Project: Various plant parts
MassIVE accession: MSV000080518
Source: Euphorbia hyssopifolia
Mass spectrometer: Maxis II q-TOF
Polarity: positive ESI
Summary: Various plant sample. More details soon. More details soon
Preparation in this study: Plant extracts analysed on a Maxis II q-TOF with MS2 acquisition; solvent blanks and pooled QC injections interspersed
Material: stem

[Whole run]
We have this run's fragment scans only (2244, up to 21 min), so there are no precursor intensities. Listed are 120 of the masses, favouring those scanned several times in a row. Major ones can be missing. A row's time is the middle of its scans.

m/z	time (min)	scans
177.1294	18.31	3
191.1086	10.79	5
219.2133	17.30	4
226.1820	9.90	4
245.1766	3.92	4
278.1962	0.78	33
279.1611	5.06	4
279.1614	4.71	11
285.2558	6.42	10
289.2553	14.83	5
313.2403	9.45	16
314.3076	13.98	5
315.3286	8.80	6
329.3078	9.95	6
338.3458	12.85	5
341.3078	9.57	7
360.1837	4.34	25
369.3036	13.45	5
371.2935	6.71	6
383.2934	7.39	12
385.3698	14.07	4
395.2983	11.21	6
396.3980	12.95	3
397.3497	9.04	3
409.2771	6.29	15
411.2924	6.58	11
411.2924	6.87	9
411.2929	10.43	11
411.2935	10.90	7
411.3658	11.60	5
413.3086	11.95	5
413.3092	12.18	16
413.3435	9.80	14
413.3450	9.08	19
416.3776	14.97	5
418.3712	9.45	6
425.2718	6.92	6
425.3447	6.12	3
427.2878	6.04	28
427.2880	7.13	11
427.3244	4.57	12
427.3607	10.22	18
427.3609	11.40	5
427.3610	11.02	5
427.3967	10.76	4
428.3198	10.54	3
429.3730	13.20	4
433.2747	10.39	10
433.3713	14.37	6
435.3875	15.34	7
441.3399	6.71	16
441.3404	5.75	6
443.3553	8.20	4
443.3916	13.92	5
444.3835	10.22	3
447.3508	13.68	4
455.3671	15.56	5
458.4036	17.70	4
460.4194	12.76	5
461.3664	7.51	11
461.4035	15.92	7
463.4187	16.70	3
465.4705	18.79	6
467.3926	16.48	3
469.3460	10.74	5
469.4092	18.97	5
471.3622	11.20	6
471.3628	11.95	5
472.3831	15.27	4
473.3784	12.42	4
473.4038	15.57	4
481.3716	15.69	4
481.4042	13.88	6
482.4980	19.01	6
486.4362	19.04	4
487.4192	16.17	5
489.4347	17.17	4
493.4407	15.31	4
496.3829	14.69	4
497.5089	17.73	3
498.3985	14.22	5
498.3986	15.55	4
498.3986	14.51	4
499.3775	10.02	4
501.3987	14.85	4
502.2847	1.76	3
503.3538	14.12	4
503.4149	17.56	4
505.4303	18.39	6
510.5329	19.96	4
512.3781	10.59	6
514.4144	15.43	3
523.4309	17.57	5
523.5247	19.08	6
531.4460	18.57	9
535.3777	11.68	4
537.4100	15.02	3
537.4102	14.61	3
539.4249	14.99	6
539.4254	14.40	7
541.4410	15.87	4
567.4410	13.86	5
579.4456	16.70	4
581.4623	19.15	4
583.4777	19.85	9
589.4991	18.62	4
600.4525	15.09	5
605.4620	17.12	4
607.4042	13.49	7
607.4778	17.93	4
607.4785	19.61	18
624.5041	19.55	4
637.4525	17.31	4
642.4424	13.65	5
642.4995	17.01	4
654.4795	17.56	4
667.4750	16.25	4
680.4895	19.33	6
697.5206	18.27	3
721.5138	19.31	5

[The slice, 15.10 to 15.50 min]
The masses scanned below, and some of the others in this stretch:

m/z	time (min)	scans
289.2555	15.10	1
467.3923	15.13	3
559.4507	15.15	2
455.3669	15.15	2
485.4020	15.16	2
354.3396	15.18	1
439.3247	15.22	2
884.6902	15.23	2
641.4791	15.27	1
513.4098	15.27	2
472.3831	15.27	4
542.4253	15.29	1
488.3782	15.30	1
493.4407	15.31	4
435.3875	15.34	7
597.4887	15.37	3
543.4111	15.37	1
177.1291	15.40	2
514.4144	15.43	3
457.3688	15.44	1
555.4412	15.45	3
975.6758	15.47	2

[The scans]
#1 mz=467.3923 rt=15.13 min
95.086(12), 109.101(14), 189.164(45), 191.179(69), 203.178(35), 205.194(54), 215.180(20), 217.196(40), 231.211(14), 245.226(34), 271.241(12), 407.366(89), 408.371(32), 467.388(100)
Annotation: Composition C32H51O2+; not identified further. Class: Prenol lipids.
Fragment ions: 95.086: C7H11+; 109.101: C8H13+; 189.164: C14H21+; 205.194: C15H25+; 215.180: C16H23+; 217.196: C16H25+; 231.211: C17H27+; 245.226: C18H29+; 271.241: C20H31+ (loss of C12H20O2); 407.366: C30H47+ (loss of C2H4O2); 467.388: C32H51O2+ precursor

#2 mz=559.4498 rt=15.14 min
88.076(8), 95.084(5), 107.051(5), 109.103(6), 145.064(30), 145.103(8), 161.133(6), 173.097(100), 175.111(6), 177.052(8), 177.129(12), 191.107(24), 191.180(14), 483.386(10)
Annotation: By mass alone: 161.133 C12H17+, 88.076 C4H10NO+. No confident formula. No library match.

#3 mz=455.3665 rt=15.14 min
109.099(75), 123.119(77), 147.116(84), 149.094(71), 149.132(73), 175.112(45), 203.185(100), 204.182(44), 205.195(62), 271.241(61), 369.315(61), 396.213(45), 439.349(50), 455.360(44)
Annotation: No confident formula. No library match.

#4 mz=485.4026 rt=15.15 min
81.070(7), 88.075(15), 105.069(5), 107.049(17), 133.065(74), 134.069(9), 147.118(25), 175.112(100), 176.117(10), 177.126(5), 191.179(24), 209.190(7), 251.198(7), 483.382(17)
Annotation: Ion formula probably C32H53O3+.
Fragment ions: 81.070: C6H9+; 105.069: C8H9+; 107.049: C7H7O+; 133.065: C9H9O+; 175.112: C12H15O+; 191.179: C14H23+; 209.190: C14H25O+

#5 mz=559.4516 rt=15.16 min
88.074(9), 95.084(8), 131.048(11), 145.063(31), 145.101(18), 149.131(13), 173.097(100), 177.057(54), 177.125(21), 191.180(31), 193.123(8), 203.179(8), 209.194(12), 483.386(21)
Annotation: By mass alone: 145.101 C11H13+. No confident formula. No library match.

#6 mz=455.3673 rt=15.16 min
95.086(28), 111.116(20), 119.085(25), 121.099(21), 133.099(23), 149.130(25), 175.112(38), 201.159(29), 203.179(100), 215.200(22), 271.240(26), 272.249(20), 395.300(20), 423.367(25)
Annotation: By mass alone: 111.116 C8H15+. No confident formula. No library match.

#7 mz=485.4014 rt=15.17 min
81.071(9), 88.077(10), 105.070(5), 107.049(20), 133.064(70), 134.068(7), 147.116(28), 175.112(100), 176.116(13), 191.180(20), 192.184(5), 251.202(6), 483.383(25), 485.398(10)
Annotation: Ion formula probably C32H53O3+.
Fragment ions: 81.071: C6H9+; 105.070: C8H9+; 107.049: C7H7O+; 133.064: C9H9O+; 175.112: C12H15O+; 191.180: C14H23+; 251.202: C16H27O2+; 485.398: C32H53O3+ precursor

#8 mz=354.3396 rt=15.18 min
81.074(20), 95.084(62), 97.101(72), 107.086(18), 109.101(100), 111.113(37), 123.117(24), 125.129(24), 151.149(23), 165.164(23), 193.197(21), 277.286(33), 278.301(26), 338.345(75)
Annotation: Composition C22H44NO2+; not identified further.

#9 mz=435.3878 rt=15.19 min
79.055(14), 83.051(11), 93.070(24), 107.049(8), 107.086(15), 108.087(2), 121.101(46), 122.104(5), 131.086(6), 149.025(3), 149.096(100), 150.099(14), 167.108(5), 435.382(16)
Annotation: C28H51O3+; most likely C28H50O3 as [M+H]+. No structure assigned.
Fragment ions: 79.055: C6H7+; 93.070: C7H9+; 107.049: C7H7O+; 107.086: C8H11+; 131.086: C10H11+; 149.096: C10H13O+; 435.382: C28H51O3+ precursor

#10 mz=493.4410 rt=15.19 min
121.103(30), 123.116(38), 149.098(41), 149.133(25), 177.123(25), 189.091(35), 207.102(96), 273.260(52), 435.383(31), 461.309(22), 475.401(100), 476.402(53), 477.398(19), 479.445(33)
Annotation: No confident formula. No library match.

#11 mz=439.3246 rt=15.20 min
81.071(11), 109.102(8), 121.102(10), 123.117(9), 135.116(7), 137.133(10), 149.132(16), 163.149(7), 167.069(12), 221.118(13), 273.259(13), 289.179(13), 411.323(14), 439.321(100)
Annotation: Composition C29H43O3+; not identified further.
Fragment ions: 81.071: C6H9+; 109.102: C8H13+; 123.117: C9H15+; 135.116: C10H15+; 137.133: C10H17+; 163.149: C12H19+; 221.118: C13H17O3+; 273.259: C20H33+ (loss of C9H10O3); 289.179: C18H25O3+ (loss of C11H18); 439.321: C29H43O3+ precursor
Structure candidates for C29H42O3 [M+H]+, most likely first: CC(C)=CCCC(C)=CCCC(C)=CCCC1(C)CCc2c(C=O)c(O)c(C)c(C)c2O1 17%; CC(C)=CCCC(C)=CCCC(C)=CCCC1(C)CCc2c(C)c(OC=O)cc(C)c2O1 3%; CC(C)=CCCC(C)=CCCC(C)=CCCC1(C)CCc2c(C)c(O)c(C=O)c(C)c2O1 3%; other 77%

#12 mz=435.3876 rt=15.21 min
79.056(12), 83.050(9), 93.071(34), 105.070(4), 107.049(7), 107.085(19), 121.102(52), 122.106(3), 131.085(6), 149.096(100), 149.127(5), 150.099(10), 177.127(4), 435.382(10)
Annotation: C28H51O3+; most likely C28H50O3 as [M+H]+. No structure assigned.
Fragment ions: 83.050: C5H7O+; 93.071: C7H9+; 107.049: C7H7O+; 107.085: C8H11+; 131.085: C10H11+; 149.096: C10H13O+; 435.382: C28H51O3+ precursor

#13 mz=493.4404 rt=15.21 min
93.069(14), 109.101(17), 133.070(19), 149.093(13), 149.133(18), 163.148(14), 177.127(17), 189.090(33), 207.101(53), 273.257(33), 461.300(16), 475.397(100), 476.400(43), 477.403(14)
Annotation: By mass alone: 163.148 C12H19+, 149.093 C5H13N2O3+, 109.101 C8H13+. No confident formula. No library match.

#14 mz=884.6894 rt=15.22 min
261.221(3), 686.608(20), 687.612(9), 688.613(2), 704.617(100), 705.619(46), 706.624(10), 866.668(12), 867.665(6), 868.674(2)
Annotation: A weak lead: HexCer 44:3;O5, C50H93NO11, [M+H]+.
Fragment ions: 686.608: C44H80NO4+ (loss of C6H14O7)

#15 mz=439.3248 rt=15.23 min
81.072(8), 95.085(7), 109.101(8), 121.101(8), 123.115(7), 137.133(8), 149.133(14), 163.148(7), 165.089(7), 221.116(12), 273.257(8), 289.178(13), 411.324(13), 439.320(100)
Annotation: Composition C29H43O3+; not identified further.
Fragment ions: 95.085: C7H11+; 109.101: C8H13+; 137.133: C10H17+; 163.148: C12H19+; 273.257: C20H33+ (loss of C9H10O3); 411.324: C28H43O2+ (loss of CO); 439.320: C29H43O3+ precursor
Structure candidates for C29H42O3 [M+H]+, most likely first: CC(C)=CCCC(C)=CCCC(C)=CCCC1(C)CCc2c(C=O)c(O)c(C)c(C)c2O1 17%; CC(C)=CCCC(C)=CCCC(C)=CCCC1(C)CCc2c(C)c(OC=O)cc(C)c2O1 3%; CC(C)=CCCC(C)=CCCC(C)=CCCC1(C)CCc2c(C)c(O)c(C=O)c(C)c2O1 3%; other 77%

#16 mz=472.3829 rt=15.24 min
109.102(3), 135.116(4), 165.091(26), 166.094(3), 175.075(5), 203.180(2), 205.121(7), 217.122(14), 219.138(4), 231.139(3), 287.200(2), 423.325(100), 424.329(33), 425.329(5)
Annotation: Tentatively COCc1c(O)c(C)c(C)c2c1CCC(C)(CCC=C(C)CCC=C(C)CCC=C(C)C)O2 or a related isomer (C30H46O3, [M+NH4]+).
Fragment ions: 135.116: C10H15+; 165.091: C10H13O2+; 175.075: C11H11O2+; 217.122: C14H17O2+; 423.325: C29H43O2+
Structure candidates for C30H46O3 [M+NH4]+, most likely first: COCc1c(O)c(C)c(C)c2c1CCC(C)(CCC=C(C)CCC=C(C)CCC=C(C)C)O2 15%; other 85%

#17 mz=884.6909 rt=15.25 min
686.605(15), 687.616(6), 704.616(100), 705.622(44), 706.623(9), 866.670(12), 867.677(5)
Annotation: A weak lead: HexCer 44:3;O5, C50H93NO11, [M+H]+.
Fragment ions: 687.616: C41H83O7+ (loss of C9H11NO4); 866.670: C50H92NO10+ (loss of H2O)

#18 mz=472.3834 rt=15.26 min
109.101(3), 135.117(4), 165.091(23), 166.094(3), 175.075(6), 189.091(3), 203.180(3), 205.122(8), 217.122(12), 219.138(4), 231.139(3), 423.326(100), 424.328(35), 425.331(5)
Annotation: Tentatively COCc1c(O)c(C)c(C)c2c1CCC(C)(CCC=C(C)CCC=C(C)CCC=C(C)C)O2 or a related isomer (C30H46O3, [M+NH4]+).
Fragment ions: 135.117: C10H15+; 165.091: C10H13O2+; 175.075: C11H11O2+; 205.122: C13H17O2+; 217.122: C14H17O2+; 423.326: C29H43O2+
Structure candidates for C30H46O3 [M+NH4]+, most likely first: COCc1c(O)c(C)c(C)c2c1CCC(C)(CCC=C(C)CCC=C(C)CCC=C(C)C)O2 15%; other 85%

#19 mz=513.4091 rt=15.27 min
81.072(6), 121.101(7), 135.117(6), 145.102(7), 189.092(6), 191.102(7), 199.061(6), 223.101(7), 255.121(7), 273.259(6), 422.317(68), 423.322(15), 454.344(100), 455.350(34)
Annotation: Ion formula probably C32H53N2O3+. This ion alone may not settle the call.
Fragment ions: 135.117: C10H15+; 145.102: C11H13+; 189.092: C12H13O2+; 422.317: C29H42O2+•; 454.344: C30H46O3+•

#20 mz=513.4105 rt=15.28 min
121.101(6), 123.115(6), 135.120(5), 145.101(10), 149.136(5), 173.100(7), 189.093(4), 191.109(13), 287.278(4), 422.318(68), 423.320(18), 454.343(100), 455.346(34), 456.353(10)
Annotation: By mass alone: 145.101 C11H13+. No confident formula. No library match.

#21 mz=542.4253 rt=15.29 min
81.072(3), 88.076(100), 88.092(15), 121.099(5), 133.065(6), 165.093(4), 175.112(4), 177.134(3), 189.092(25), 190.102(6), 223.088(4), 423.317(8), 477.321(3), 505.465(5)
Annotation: Ion formula probably C34H56NO4+.
Fragment ions: 88.076: C4H10NO+; 133.065: C9H9O+; 175.112: C12H15O+; 189.092: C12H13O2+

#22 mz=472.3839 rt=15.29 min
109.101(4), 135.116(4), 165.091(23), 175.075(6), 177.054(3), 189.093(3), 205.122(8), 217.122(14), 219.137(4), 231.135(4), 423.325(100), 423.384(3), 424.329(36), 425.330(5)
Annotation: Tentatively COCc1c(O)c(C)c(C)c2c1CCC(C)(CCC=C(C)CCC=C(C)CCC=C(C)C)O2 or a related isomer (C30H46O3, [M+NH4]+).
Fragment ions: 165.091: C10H13O2+; 175.075: C11H11O2+; 205.122: C13H17O2+; 217.122: C14H17O2+; 423.325: C29H43O2+
Structure candidates for C30H46O3 [M+NH4]+, most likely first: COCc1c(O)c(C)c(C)c2c1CCC(C)(CCC=C(C)CCC=C(C)CCC=C(C)C)O2 15%; other 85%

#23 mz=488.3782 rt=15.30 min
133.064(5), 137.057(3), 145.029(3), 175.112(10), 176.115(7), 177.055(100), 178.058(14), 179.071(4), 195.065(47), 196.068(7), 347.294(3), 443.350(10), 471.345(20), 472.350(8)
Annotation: C30H50NO4+; most likely C30H46O4 as [M+NH4]+. No structure assigned.
Fragment ions: 175.112: C12H15O+; 177.055: C10H9O3+; 179.071: C10H11O3+; 195.065: C10H11O4+; 443.350: C29H47O3+ (loss of CH3NO); 471.345: C30H47O4+ (loss of NH3)

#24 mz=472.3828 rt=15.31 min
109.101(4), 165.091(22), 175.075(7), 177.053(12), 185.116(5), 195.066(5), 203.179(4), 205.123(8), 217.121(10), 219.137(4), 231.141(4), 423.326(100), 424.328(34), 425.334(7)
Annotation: Tentatively COCc1c(O)c(C)c(C)c2c1CCC(C)(CCC=C(C)CCC=C(C)CCC=C(C)C)O2 or a related isomer (C30H46O3, [M+NH4]+).
Fragment ions: 109.101: C8H13+; 165.091: C10H13O2+; 175.075: C11H11O2+; 203.179: C15H23+; 205.123: C13H17O2+; 423.326: C29H43O2+
Structure candidates for C30H46O3 [M+NH4]+, most likely first: COCc1c(O)c(C)c(C)c2c1CCC(C)(CCC=C(C)CCC=C(C)CCC=C(C)C)O2 15%; other 85%

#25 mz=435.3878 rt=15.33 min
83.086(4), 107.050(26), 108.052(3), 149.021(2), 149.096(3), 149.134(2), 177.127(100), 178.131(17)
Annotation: Ion formula probably C28H51O3+. A better scan would help confirm this.
Fragment ions: 83.086: C6H11+; 107.050: C7H7O+; 177.127: C12H17O+

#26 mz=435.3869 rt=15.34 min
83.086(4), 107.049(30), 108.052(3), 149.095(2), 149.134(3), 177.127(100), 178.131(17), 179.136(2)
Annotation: Ion formula probably C28H51O3+. A better scan would help confirm this.
Fragment ions: 83.086: C6H11+; 107.049: C7H7O+; 177.127: C12H17O+

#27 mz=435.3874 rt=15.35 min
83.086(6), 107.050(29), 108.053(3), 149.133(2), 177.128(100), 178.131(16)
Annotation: Ion formula probably C28H51O3+. A better scan would help confirm this.
Fragment ions: 83.086: C6H11+; 107.050: C7H7O+; 177.128: C12H17O+

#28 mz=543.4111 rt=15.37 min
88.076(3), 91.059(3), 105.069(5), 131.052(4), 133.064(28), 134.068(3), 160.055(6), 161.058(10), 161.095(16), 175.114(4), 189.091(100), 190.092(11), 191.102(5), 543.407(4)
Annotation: Ion formula probably C34H55O5+. A better scan would help confirm this.
Fragment ions: 133.064: C9H9O+; 189.091: C12H13O2+; 543.407: C34H55O5+ precursor

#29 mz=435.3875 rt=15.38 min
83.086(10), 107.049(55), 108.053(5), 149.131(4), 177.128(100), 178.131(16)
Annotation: Ion formula probably C28H51O3+. A better scan would help confirm this.
Fragment ions: 83.086: C6H11+; 107.049: C7H7O+; 177.128: C12H17O+

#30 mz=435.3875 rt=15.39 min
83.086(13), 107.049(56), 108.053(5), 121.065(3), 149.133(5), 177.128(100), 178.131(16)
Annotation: Ion formula probably C28H51O3+. A better scan would help confirm this.
Fragment ions: 83.086: C6H11+; 107.049: C7H7O+; 177.128: C12H17O+

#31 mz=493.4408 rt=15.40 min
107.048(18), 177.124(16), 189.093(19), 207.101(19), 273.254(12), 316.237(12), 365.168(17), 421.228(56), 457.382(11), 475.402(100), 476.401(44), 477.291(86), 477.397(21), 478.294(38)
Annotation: No confident formula. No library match.

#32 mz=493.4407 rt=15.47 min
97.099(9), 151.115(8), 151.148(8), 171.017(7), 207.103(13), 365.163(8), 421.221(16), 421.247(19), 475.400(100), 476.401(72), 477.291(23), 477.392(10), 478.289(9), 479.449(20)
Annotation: By mass alone: 151.148 C11H19+. No confident formula. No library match.

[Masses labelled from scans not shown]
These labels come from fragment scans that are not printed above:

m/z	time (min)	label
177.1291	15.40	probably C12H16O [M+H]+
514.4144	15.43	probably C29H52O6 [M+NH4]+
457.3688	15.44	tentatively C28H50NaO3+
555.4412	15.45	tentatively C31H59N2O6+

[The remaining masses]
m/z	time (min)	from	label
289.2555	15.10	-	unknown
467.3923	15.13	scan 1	C32H51O2+
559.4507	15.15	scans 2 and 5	unknown
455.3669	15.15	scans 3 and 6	unknown
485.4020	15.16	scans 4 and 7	tentatively C32H53O3+
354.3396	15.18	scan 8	probably C22H44NO2+
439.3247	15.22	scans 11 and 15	C29H43O3+
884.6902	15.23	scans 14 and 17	tentatively HexCer 44:3;O5, C50H93NO11 [M+H]+
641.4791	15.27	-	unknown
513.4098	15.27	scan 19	tentatively C32H53N2O3+
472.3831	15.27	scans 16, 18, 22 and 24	tentatively COCc1c(O)c(C)c(C)c2c1CCC(C)(CCC=C(C)CCC=C(C)CCC=C(C)C)O2 or an isomer, C30H46O3 [M+NH4]+
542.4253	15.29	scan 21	tentatively C34H56NO4+
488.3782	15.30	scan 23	probably C30H46O4 [M+NH4]+
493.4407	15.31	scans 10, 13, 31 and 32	unknown
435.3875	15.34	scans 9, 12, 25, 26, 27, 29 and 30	probably C28H50O3 [M+H]+
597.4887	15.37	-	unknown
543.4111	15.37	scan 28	tentatively C34H55O5+
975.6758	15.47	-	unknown